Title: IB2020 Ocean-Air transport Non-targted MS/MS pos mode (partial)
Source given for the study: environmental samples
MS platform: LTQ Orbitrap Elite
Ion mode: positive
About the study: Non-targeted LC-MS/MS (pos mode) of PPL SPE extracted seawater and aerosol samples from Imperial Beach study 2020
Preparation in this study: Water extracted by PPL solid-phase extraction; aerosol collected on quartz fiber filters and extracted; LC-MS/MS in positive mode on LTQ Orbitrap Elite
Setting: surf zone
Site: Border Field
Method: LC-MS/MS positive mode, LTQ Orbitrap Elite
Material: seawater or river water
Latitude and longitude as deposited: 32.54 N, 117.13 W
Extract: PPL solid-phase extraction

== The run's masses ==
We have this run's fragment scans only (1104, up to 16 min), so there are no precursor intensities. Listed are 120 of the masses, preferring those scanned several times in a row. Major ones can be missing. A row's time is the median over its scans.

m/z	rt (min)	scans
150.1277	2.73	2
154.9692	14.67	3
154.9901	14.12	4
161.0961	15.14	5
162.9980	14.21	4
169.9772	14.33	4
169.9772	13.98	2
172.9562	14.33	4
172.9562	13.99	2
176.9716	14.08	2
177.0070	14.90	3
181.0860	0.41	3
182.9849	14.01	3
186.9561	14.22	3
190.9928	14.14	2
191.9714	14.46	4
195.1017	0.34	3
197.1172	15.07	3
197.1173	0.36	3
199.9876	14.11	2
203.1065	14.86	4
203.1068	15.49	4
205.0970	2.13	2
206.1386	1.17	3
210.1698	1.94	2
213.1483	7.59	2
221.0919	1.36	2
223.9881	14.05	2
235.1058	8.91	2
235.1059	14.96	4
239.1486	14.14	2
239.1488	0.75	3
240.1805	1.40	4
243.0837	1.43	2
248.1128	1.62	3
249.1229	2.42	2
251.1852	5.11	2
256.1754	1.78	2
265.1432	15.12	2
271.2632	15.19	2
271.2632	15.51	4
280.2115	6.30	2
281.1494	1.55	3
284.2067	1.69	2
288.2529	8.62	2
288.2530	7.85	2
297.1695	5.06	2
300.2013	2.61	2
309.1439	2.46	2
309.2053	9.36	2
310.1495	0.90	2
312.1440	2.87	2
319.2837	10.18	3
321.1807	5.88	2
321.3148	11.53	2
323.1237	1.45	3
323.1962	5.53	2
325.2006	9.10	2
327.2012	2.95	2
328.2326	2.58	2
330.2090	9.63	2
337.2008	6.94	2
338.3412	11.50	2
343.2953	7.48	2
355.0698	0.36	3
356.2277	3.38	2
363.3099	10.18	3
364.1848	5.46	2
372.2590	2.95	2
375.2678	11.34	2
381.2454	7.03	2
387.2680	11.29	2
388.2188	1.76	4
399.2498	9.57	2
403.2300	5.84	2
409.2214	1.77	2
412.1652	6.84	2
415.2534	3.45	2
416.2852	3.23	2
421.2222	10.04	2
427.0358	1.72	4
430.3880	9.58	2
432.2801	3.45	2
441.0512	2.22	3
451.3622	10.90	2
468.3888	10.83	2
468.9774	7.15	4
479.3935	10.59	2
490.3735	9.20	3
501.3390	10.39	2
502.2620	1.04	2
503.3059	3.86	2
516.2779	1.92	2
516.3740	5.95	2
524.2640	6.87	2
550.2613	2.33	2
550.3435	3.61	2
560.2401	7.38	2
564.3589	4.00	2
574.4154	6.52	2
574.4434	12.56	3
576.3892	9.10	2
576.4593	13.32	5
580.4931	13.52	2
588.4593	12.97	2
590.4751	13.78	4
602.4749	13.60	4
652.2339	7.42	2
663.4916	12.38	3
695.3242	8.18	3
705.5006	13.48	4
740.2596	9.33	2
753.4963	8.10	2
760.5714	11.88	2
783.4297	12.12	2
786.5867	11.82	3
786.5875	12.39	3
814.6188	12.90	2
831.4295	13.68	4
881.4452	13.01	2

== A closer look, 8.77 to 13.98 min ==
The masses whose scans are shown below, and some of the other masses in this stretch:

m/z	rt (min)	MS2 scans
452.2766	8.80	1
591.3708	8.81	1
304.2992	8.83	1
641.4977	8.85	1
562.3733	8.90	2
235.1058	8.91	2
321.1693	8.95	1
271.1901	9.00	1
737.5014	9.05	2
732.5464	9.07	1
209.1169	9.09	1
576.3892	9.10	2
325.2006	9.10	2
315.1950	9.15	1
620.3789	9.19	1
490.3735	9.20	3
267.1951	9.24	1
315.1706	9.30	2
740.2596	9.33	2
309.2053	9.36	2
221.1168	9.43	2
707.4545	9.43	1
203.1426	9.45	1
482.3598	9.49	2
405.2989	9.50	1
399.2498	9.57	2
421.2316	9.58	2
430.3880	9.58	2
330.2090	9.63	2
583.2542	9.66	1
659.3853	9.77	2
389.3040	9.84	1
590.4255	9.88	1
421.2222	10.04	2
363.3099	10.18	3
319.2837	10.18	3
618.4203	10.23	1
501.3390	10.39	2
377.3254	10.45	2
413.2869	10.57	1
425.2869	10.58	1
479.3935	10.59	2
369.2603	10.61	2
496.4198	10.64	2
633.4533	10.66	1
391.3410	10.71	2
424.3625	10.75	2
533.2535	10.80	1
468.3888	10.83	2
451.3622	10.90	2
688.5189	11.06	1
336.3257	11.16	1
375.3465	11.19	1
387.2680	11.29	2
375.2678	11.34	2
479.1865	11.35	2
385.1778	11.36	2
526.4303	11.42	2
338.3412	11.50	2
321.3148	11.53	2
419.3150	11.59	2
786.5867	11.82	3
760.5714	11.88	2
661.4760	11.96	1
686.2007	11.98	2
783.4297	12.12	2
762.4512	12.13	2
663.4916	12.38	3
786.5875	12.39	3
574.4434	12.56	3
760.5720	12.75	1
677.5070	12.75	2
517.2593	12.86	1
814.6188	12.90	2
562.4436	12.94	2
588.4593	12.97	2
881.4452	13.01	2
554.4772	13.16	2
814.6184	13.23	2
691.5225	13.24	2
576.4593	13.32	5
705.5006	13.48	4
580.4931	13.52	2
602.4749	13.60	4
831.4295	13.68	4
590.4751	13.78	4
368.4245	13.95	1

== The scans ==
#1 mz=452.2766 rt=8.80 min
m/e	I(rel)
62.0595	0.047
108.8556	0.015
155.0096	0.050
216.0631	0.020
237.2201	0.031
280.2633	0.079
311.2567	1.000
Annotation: LPE 16:1, C21H42NO7P, [M+H]+; lysophosphatidylethanolamine by its class-specific fragments.
Annotated peaks: 311.2567 C19H35O3+; 280.2633 C18H34NO+; 155.0096 C3H8O5P+; 62.0595 C2H8NO+

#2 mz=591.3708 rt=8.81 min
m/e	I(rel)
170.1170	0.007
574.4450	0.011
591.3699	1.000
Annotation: The ion is C28H56NaO11+. Another ion of the same compound would help confirm this.

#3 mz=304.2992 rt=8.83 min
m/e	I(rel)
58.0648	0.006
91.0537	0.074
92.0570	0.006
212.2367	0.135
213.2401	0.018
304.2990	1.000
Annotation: Benzododecinium, CCCCCCCCCCCC[N+](C)(C)Cc1ccccc1 or a close isomer (C21H38N, [M]+). (p = 0.97). Class: Benzene and substituted derivatives.
Annotated peaks: 304.2990 C21H38N+ (precursor); 212.2367 C14H30N+; 91.0537 C7H7+; 58.0648 C3H8N+

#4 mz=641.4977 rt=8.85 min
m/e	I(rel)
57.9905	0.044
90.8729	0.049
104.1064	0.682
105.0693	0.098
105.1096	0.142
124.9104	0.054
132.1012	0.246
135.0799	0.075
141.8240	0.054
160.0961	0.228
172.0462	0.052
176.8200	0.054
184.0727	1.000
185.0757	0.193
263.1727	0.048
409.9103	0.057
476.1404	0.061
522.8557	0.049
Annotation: Fragments with one fitting formula: 160.0961 C7H14NO3+, 135.0799 C9H11O+, 132.1012 C6H14NO2+, 105.0693 C8H9+, 104.1064 C5H14NO+.

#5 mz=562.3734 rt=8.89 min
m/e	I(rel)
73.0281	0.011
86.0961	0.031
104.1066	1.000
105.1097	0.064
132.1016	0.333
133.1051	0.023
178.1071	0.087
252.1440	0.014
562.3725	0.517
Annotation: Tentatively LDGCC 22:6, CCC=CCC=CCC=CCC=CCC=CCC=CCCC(=O)OCC(O)COC(OCC[N+](C)(C)C)C(=O)[O-] or a related isomer (C32H51NO7, [M+H]+). (p = 0.66).
Annotated peaks: 562.3725 C32H52NO7+ (precursor); 178.1071 C7H16NO4+; 132.1016 C6H14NO2+; 104.1066 C5H14NO+

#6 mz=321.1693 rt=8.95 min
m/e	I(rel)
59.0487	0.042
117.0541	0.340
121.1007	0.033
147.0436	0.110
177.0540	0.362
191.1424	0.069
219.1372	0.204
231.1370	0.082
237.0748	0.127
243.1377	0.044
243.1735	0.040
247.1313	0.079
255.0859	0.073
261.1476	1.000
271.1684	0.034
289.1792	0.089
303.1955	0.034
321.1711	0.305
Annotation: Ion C18H25O5+, likely [M+H]+ of C18H24O5; structure open. (p = 0.85).
Annotated peaks: 321.1711 C18H25O5+ (precursor); 261.1476 C16H21O3+; 247.1313 C15H19O3+; 243.1377 C16H19O2+; 237.0748 C12H13O5+; 231.1370 C15H19O2+; 219.1372 C14H19O2+; 191.1424 C13H19O+; 177.0540 C10H9O3+; 147.0436 C9H7O2+; 117.0541 C5H9O3+; 59.0487 C3H7O+

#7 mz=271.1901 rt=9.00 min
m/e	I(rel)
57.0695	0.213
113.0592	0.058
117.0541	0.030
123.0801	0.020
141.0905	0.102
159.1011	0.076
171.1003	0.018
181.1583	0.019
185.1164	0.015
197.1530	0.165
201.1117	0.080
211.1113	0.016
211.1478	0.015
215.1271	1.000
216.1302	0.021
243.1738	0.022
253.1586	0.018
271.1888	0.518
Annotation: Ion C15H27O4+, likely [M+H]+ of C15H26O4; structure open. (p = 0.87).
Annotated peaks: 271.1888 C15H27O4+ (precursor); 215.1271 C11H19O4+; 201.1117 C10H17O4+; 197.1530 C12H21O2+; 159.1011 C8H15O3+; 141.0905 C8H13O2+; 113.0592 C6H9O2+; 57.0695 C4H9+

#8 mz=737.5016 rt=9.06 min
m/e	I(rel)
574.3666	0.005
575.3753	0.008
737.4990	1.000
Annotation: Likely PPG (12), CC(O)COC(C)COC(C)COC(C)COC(C)COC(C)COC(C)COC(C)COC(C)COC(C)COC(C)COC(C)CO (C36H74O13, [M+Na]+). Another ion of the same compound would help confirm this. (p = 0.88).
Annotated peaks: 737.4990 C36H74NaO13+ (precursor); 575.3753 C28H56NaO10+

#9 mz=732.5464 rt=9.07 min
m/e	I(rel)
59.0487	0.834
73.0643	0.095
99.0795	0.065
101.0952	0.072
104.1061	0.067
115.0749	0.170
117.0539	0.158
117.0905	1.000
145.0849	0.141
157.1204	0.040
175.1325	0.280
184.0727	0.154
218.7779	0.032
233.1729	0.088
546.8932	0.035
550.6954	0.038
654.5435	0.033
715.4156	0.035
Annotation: Comes out with scan 8, and the two masses fit one molecule, C36H74O13, as [M+Na]+ there and [M+NH4]+ here. [M+NH4]+ of C36H74O13: PPG (12), CC(O)COC(C)COC(C)COC(C)COC(C)COC(C)COC(C)COC(C)COC(C)COC(C)COC(C)COC(C)CO. (p = 0.90). Class: Organooxygen compounds.
Annotated peaks: 233.1729 C12H25O4+; 175.1325 C9H19O3+; 145.0849 C7H13O3+; 117.0905 C6H13O2+; 117.0539 C5H9O3+; 115.0749 C6H11O2+; 101.0952 C6H13O+; 99.0795 C6H11O+; 73.0643 C4H9O+; 59.0487 C3H7O+
Ranked candidates for C36H74O13 [M+NH4]+: 0.90 PPG (12), CC(O)COC(C)COC(C)COC(C)COC(C)COC(C)COC(C)COC(C)COC(C)COC(C)COC(C)COC(C)CO; 0.10 other

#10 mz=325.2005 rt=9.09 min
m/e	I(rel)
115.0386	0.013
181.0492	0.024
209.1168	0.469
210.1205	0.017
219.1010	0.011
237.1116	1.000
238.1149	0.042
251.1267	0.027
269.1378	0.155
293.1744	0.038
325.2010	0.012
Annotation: Ion C18H29O5+, likely [M+H]+ of C18H28O5; structure open. (p = 0.82).
Annotated peaks: 325.2010 C18H29O5+ (precursor); 269.1378 C14H21O5+; 237.1116 C13H17O4+; 209.1168 C12H17O3+

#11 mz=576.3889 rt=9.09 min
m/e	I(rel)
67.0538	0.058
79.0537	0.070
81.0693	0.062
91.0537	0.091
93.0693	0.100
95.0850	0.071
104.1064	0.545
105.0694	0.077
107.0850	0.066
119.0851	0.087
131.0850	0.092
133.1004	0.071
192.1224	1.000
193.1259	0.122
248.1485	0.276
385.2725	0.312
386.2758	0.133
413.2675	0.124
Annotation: Ion formula probably C33H54NO7+. (p = 0.82).
Annotated peaks: 413.2675 C26H37O4+; 385.2725 C25H37O3+; 248.1485 C11H22NO5+; 192.1224 C8H18NO4+; 133.1004 C10H13+; 131.0850 C10H11+; 119.0851 C9H11+; 107.0850 C8H11+; 105.0694 C8H9+; 104.1064 C5H14NO+; 95.0850 C7H11+; 93.0693 C7H9+; 91.0537 C7H7+; 81.0693 C6H9+; 79.0537 C6H7+; 67.0538 C5H7+

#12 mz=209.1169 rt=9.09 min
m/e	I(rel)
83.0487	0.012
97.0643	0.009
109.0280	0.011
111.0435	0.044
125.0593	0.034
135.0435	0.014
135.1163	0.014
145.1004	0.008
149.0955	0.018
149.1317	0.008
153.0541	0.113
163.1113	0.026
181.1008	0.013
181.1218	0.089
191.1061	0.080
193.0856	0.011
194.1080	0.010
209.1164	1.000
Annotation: The ion is C12H17O3+. (p = 1.00).
Annotated peaks: 209.1164 C12H17O3+ (precursor); 193.0856 C11H13O3+; 191.1061 C12H15O2+; 181.1218 C11H17O2+; 163.1113 C11H15O+; 153.0541 C8H9O3+; 149.0955 C10H13O+; 145.1004 C11H13+; 135.1163 C10H15+; 135.0435 C8H7O2+; 125.0593 C7H9O2+; 111.0435 C6H7O2+; 109.0280 C6H5O2+; 97.0643 C6H9O+; 83.0487 C5H7O+

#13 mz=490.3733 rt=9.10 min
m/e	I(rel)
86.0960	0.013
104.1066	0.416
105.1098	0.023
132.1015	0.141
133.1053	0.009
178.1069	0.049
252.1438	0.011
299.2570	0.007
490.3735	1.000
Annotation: [M+H]+ of C26H51NO7; probably LDGCC 16:0, CCCCCCCCCCCCCCCC(=O)OCC(O)COC(OCC[N+](C)(C)C)C(=O)[O-] or a near isomer. (p = 0.83).
Annotated peaks: 490.3735 C26H52NO7+ (precursor); 178.1069 C7H16NO4+; 132.1015 C6H14NO2+; 104.1066 C5H14NO+

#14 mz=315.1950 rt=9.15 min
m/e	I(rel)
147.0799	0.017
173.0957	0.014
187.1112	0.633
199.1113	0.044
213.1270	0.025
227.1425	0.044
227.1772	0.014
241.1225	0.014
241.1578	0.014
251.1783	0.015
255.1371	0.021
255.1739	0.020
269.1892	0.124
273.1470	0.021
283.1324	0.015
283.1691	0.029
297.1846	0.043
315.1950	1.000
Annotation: Tentative: 1,4a-dimethyl-9-oxo-7-propan-2-yl-3,4,10,10a-tetrahydro-2H-phenanthrene-1-carboxylic acid (C20H26O3, [M+H]+), CC(C)c1ccc2c(c1)C(=O)CC1C(C)(C(=O)O)CCCC21C, or a close isomer.
Annotated peaks: 315.1950 C20H27O3+ (precursor); 273.1470 C17H21O3+; 269.1892 C19H25O+; 251.1783 C19H23+; 227.1425 C16H19O+; 213.1270 C15H17O+; 199.1113 C14H15O+; 187.1112 C13H15O+; 173.0957 C12H13O+; 147.0799 C10H11O+

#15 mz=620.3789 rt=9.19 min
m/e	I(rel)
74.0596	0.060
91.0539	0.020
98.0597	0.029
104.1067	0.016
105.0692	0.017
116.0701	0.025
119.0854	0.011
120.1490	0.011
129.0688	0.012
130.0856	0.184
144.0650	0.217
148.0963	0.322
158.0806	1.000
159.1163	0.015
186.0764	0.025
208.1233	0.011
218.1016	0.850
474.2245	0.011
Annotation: Formula candidates: C34H54NO9+, score 0.76. Assuming C34H54NO9+: fragment formulas: 218.1016 C9H16NO5+, 158.0806 C7H12NO3+.

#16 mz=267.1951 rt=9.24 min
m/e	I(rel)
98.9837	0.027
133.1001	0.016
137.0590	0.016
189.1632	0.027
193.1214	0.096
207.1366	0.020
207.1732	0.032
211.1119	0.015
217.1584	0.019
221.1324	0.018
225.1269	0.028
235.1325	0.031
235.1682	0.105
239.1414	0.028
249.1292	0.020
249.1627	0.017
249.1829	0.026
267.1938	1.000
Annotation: Ion C16H27O3+, likely [M+H]+ of C16H26O3; structure open. (p = 0.85).
Annotated peaks: 267.1938 C16H27O3+ (precursor); 249.1829 C16H25O2+; 235.1682 C15H23O2+; 217.1584 C15H21O+; 207.1732 C14H23O+; 207.1366 C13H19O2+; 193.1214 C12H17O2+; 189.1632 C14H21+; 137.0590 C8H9O2+; 133.1001 C10H13+

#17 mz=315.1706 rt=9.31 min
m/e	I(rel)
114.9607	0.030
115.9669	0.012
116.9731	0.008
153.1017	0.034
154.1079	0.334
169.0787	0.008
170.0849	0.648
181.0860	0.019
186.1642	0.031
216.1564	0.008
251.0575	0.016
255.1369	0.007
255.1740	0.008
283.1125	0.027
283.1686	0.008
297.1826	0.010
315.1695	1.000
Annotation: Fragments with one fitting formula: 154.1079 C6H12N5+, 153.1017 C8H13N2O+.

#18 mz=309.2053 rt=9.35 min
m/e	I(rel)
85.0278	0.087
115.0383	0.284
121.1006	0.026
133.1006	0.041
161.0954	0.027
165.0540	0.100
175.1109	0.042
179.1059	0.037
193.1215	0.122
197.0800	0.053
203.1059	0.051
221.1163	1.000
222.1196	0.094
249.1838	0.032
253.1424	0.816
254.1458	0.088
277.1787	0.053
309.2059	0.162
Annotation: Ion C18H29O4+, likely [M+H]+ of C18H28O4; structure open. (p = 0.94).
Annotated peaks: 309.2059 C18H29O4+ (precursor); 277.1787 C17H25O3+; 253.1424 C14H21O4+; 221.1163 C13H17O3+; 197.0800 C10H13O4+; 193.1215 C12H17O2+; 175.1109 C12H15O+; 165.0540 C9H9O3+; 133.1006 C10H13+; 115.0383 C5H7O3+; 85.0278 C4H5O2+

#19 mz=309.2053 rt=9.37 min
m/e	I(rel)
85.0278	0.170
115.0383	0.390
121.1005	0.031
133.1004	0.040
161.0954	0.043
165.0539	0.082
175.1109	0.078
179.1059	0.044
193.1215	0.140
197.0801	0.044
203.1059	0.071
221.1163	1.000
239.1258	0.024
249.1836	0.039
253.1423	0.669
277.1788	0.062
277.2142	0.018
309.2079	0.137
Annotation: The ion is C18H29O4+. (p = 0.99).
Annotated peaks: 309.2079 C18H29O4+ (precursor); 277.1788 C17H25O3+; 253.1423 C14H21O4+; 221.1163 C13H17O3+; 197.0801 C10H13O4+; 193.1215 C12H17O2+; 179.1059 C11H15O2+; 175.1109 C12H15O+; 165.0539 C9H9O3+; 161.0954 C11H13O+; 133.1004 C10H13+; 115.0383 C5H7O3+; 85.0278 C4H5O2+

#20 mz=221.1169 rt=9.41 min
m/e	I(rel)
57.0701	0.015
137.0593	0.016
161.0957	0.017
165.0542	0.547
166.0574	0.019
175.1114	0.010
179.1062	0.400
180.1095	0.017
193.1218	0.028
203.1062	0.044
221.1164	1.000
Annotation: The ion is C13H17O3+. (p = 1.00).
Annotated peaks: 221.1164 C13H17O3+ (precursor); 203.1062 C13H15O2+; 193.1218 C12H17O2+; 179.1062 C11H15O2+; 165.0542 C9H9O3+

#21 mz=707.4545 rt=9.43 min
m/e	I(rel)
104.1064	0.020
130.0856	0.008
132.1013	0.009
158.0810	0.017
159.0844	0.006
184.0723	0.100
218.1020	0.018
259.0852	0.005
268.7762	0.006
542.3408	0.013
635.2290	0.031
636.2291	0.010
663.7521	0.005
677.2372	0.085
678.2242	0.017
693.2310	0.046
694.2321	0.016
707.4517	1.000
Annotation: Fragments with one fitting formula: 158.0810 C7H12NO3+, 132.1013 C6H14NO2+, 130.0856 C6H12NO2+, 104.1064 C5H14NO+.

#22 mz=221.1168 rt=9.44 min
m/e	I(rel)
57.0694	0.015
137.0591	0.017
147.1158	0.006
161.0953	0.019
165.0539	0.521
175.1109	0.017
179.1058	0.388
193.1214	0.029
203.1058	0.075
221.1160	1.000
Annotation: The ion is C13H17O3+. (p = 1.00).
Annotated peaks: 221.1160 C13H17O3+ (precursor); 203.1058 C13H15O2+; 193.1214 C12H17O2+; 179.1058 C11H15O2+; 165.0539 C9H9O3+

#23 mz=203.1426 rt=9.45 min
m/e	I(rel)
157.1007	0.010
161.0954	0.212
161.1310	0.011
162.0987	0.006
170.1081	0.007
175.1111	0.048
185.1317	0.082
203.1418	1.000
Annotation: The ion is C14H19O+. (p = 1.00).
Annotated peaks: 203.1418 C14H19O+ (precursor); 185.1317 C14H17+; 175.1111 C12H15O+; 161.1310 C12H17+; 161.0954 C11H13O+; 157.1007 C12H13+

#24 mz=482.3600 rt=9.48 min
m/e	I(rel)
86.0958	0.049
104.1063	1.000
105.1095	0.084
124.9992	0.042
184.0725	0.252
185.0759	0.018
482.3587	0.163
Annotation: C24H52NO6P, seen as [M+H]+: LPC O-16:0. (ether lysophosphatidylcholine).
Annotated peaks: 482.3587 C24H53NO6P+ (precursor); 184.0725 C5H15NO4P+; 124.9992 C2H6O4P+; 104.1063 C5H14NO+; 86.0958 C5H12N+

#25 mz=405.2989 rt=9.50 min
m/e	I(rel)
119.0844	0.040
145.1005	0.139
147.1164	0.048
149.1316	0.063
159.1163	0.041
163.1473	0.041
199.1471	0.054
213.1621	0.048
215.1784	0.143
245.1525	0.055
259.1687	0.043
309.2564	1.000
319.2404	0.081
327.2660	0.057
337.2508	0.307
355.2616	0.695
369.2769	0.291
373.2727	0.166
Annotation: [M+H]+ of methyl (3alpha)-3-hydroxy-12-oxocholan-24-oate (C25H40O4); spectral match. COC(=O)CCC(C)C1CCC2C3CCC4CC(O)CCC4(C)C3CC(=O)C12C.
Annotated peaks: 373.2727 C24H37O3+; 369.2769 C25H37O2+; 355.2616 C24H35O2+; 337.2508 C24H33O+; 327.2660 C23H35O+; 319.2404 C24H31+; 309.2564 C23H33+; 259.1687 C17H23O2+; 245.1525 C16H21O2+; 215.1784 C16H23+; 213.1621 C16H21+; 199.1471 C15H19+; 163.1473 C12H19+; 159.1163 C12H15+; 149.1316 C11H17+; 147.1164 C11H15+; 145.1005 C11H13+; 119.0844 C9H11+

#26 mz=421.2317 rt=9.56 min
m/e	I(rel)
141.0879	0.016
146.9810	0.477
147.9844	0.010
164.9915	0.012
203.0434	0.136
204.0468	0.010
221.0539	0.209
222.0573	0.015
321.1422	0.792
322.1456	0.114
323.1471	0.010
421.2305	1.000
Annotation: Ion C18H39NaO7P+, likely [M+Na]+ of C18H39O7P; structure open. (p = 1.00). Class: Organic phosphoric acids and derivatives.
Annotated peaks: 421.2305 C18H39NaO7P+ (precursor); 321.1422 C12H27NaO6P+; 221.0539 C6H15NaO5P+; 203.0434 C6H13NaO4P+; 146.9810 C2H5NaO4P+
Ranked candidates for C18H39O7P [M+Na]+: 0.17 Tri(butoxyethyl)phosphate, CCCCOCCOP(=O)(OCCOCCCC)OCCOCCCC; 0.83 other

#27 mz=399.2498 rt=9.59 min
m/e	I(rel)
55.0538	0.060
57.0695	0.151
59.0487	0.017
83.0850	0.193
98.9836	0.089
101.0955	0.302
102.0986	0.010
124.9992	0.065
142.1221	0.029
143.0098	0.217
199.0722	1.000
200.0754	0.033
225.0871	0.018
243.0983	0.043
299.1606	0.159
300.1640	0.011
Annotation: Elutes with scan 26, and the two masses fit one molecule, C18H39O7P, as [M+Na]+ there and [M+H]+ here. Putatively Tri(butoxyethyl)phosphate (C18H39O7P, [M+H]+): CCCCOCCOP(=O)(OCCOCCCC)OCCOCCCC. Belongs to Organic acids and derivatives / Organic phosphoric acids and derivatives.
Annotated peaks: 299.1606 C12H28O6P+; 243.0983 C8H20O6P+; 225.0871 C8H18O5P+; 199.0722 C6H16O5P+; 143.0098 C2H8O5P+; 124.9992 C2H6O4P+; 101.0955 C6H13O+; 98.9836 H4O4P+; 83.0850 C6H11+; 59.0487 C3H7O+; 57.0695 C4H9+

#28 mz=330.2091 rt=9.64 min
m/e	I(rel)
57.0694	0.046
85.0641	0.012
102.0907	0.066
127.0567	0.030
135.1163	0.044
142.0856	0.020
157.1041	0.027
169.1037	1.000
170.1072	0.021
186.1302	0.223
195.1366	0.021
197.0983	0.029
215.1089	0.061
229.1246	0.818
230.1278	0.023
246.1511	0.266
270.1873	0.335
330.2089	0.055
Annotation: Ion C17H32NO3S+, likely [M+H]+ of C17H31NO3S; structure open. (p = 0.92).
Annotated peaks: 330.2089 C17H32NO3S+ (precursor); 270.1873 C15H28NOS+; 246.1511 C12H24NO2S+; 229.1246 C12H21O2S+; 215.1089 C11H19O2S+; 186.1302 C10H20NS+; 169.1037 C10H17S+; 135.1163 C10H15+; 102.0907 C5H12NO+; 57.0694 C4H9+

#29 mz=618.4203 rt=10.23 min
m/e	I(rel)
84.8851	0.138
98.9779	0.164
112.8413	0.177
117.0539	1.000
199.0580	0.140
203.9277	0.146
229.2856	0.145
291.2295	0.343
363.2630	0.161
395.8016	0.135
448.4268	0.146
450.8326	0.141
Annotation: Ion formula probably C32H60NO10+. (p = 0.70).
Annotated peaks: 291.2295 C19H31O2+; 117.0539 C5H9O3+

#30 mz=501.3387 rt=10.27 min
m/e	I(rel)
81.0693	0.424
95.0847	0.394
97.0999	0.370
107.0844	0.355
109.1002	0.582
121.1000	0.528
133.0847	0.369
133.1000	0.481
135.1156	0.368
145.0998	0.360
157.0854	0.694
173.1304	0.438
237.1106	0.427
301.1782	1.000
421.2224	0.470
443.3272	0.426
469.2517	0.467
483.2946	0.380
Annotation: Fragments with one fitting formula: 157.0854 C8H13O3+, 145.0998 C11H13+, 135.1156 C10H15+, 133.1000 C10H13+, 121.1000 C9H13+, 109.1002 C8H13+, 107.0844 C8H11+, 95.0847 C7H11+, 81.0693 C6H9+.

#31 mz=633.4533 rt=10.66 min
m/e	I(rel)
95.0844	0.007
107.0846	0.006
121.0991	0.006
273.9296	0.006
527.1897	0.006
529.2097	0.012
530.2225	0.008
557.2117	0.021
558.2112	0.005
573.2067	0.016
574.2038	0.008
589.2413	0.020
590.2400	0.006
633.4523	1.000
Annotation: The ion is C32H66NaO10+. Another ion of the same compound would help confirm this.

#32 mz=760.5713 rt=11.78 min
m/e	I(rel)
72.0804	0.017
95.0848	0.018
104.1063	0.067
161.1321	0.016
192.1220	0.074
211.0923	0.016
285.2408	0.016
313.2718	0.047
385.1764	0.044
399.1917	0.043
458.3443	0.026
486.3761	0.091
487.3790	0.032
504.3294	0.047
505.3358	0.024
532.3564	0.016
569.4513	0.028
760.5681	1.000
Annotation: Ion C45H78NO8+, likely [M+H]+ of C45H77NO8; structure open. (p = 0.76).
Annotated peaks: 760.5681 C45H78NO8+ (precursor); 569.4513 C37H61O4+; 505.3358 C29H47NO6+•; 504.3294 C29H46NO6+; 486.3761 C27H52NO6+; 458.3443 C25H48NO6+; 385.1764 C26H25O3+; 313.2718 C19H37O3+; 285.2408 C17H33O3+; 192.1220 C8H18NO4+; 161.1321 C12H17+; 104.1063 C5H14NO+; 95.0848 C7H11+; 72.0804 C4H10N+

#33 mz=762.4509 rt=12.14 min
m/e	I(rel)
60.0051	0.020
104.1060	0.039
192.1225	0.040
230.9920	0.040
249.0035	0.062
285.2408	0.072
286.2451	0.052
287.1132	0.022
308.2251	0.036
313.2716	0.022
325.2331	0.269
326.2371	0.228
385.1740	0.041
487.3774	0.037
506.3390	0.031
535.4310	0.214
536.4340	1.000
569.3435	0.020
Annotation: Ion formula probably C37H70NaO12S+. The selected precursor is its M+1 isotope peak. (p = 0.57)

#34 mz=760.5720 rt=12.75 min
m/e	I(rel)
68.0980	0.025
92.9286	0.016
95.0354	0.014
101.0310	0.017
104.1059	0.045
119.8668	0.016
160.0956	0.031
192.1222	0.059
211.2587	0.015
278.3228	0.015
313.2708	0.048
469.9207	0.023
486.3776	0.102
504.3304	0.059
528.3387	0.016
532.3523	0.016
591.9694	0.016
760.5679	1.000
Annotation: Fragments with one fitting formula: 104.1059 C5H14NO+.

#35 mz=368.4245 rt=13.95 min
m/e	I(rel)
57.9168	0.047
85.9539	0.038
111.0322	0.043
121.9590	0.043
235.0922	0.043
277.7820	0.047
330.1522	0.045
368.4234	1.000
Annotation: Ion formula probably C25H54N+.

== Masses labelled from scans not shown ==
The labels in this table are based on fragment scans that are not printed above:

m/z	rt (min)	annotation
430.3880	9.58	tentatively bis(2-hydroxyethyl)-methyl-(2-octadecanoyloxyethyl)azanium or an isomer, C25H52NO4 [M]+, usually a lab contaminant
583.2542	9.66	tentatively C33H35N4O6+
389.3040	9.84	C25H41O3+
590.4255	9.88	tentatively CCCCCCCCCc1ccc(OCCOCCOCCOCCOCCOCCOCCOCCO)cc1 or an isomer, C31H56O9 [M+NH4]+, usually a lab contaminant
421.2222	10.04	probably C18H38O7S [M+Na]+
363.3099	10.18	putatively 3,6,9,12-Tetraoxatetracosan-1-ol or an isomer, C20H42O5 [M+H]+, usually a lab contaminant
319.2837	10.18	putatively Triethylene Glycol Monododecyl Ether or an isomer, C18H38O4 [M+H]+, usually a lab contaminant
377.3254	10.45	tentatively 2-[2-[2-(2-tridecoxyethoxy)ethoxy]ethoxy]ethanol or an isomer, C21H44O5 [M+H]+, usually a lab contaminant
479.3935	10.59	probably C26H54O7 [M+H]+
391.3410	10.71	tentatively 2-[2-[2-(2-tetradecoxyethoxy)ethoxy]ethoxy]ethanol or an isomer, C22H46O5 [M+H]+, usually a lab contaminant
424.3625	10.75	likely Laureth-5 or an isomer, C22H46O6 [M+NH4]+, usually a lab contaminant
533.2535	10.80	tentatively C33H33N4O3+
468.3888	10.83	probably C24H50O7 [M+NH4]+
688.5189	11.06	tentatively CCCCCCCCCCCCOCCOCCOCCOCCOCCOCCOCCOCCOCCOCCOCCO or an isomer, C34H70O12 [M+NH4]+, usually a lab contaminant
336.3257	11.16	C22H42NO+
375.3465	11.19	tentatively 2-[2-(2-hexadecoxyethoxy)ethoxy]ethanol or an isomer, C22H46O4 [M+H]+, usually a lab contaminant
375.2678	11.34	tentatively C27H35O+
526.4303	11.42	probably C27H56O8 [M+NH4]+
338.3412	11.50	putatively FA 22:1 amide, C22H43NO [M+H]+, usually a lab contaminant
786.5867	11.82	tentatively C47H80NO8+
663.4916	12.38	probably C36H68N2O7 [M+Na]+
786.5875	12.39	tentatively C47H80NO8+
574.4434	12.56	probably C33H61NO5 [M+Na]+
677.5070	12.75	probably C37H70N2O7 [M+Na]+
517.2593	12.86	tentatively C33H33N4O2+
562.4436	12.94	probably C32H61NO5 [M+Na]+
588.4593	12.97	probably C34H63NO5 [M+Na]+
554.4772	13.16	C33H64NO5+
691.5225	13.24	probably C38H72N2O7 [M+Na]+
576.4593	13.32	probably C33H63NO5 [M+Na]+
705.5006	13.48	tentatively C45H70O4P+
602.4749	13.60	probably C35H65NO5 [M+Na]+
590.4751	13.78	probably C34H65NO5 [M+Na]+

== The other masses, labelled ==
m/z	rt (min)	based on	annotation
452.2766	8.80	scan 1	LPE 16:1, C21H42NO7P [M+H]+
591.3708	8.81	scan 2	probably C28H56NaO11+
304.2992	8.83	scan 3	Benzododecinium or an isomer, C21H38N [M]+, usually a lab contaminant
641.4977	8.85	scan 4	unknown
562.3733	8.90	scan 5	tentatively LDGCC 22:6 or an isomer, C32H51NO7 [M+H]+
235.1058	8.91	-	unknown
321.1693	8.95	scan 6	probably C18H24O5 [M+H]+
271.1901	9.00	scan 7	probably C15H26O4 [M+H]+
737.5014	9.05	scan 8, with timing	probably [M+Na]+ of the molecule that gives 732.5464 (PPG (12)), usually a lab contaminant
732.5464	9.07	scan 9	PPG (12), C36H74O13 [M+NH4]+, usually a lab contaminant
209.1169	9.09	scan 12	C12H17O3+
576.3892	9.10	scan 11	tentatively C33H54NO7+
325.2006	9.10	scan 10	probably C18H28O5 [M+H]+
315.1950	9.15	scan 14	tentatively 1,4a-dimethyl-9-oxo-7-propan-2-yl-3,4,10,10a-tetrahydro-2H-phenanthrene-1-carboxylic acid or an isomer, C20H26O3 [M+H]+
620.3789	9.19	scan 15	unknown
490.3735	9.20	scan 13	likely LDGCC 16:0 or an isomer, C26H51NO7 [M+H]+
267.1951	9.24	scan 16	probably C16H26O3 [M+H]+
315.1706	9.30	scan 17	unknown
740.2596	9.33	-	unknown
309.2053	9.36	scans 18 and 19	probably C18H28O4 [M+H]+
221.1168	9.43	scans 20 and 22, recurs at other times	C13H17O3+ (perhaps background, or a peak's tail)
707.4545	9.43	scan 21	unknown
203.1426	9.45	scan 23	C14H19O+
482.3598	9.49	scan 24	putatively LPC O-16:0, C24H52NO6P [M+H]+
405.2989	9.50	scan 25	putatively methyl (3alpha)-3-hydroxy-12-oxocholan-24-oate, C25H40O4 [M+H]+
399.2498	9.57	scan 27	putatively Tri(butoxyethyl)phosphate, C18H39O7P [M+H]+, usually a lab contaminant
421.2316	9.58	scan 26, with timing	probably [M+Na]+ of the molecule that gives 399.2498 (putatively Tri(butoxyethyl)phosphate), usually a lab contaminant
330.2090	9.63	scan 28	probably C17H31NO3S [M+H]+
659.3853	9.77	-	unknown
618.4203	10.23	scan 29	tentatively C32H60NO10+
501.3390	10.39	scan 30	unknown
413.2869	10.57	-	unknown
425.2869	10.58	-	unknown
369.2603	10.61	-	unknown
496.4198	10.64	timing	probably [M+NH4]+ of the molecule that gives 479.3935 (C26H54O7)
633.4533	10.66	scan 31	probably C32H66NaO10+
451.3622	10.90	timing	probably [M+H]+ of the molecule that gives 468.3888 (C24H50O7)
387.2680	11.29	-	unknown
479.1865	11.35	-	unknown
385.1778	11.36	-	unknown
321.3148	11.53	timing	probably [M+H-NH3]+ of the molecule that gives 338.3412 (putatively FA 22:1 amide), usually a lab contaminant
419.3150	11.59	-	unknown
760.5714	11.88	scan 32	probably C45H77NO8 [M+H]+
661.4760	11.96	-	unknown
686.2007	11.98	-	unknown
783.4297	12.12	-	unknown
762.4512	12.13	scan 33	perhaps an isotope peak of C37H70NaO12S+
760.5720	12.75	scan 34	unknown
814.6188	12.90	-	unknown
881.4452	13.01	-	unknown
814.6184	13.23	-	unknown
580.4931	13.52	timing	probably [M+H]+ of the molecule that gives 602.4749 (C35H65NO5)
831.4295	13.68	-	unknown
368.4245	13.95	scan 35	tentatively C25H54N+

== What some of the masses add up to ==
- At 9.07 min, 2 masses probably come from one molecule, PPG (12) (C36H74O13), usually a lab contaminant: 732.5464 [M+NH4]+ and 737.5014 [M+Na]+.
- At 9.57 min, 2 masses probably come from one molecule, putatively Tri(butoxyethyl)phosphate (C18H39O7P), usually a lab contaminant: 399.2498 [M+H]+ and 421.2316 [M+Na]+.
- At 10.59 min, 2 masses probably come from one molecule, C26H54O7: 479.3935 [M+H]+ and 496.4198 [M+NH4]+.
- At 10.83 min, 2 masses probably come from one molecule, C24H50O7: 468.3888 [M+NH4]+ and 451.3622 [M+H]+.
- At 11.50 min, 2 masses probably come from one molecule, putatively FA 22:1 amide (C22H43NO), usually a lab contaminant: 338.3412 [M+H]+ and 321.3148 [M+H-NH3]+.
- At 13.60 min, 2 masses probably come from one molecule, C35H65NO5: 602.4749 [M+Na]+ and 580.4931 [M+H]+.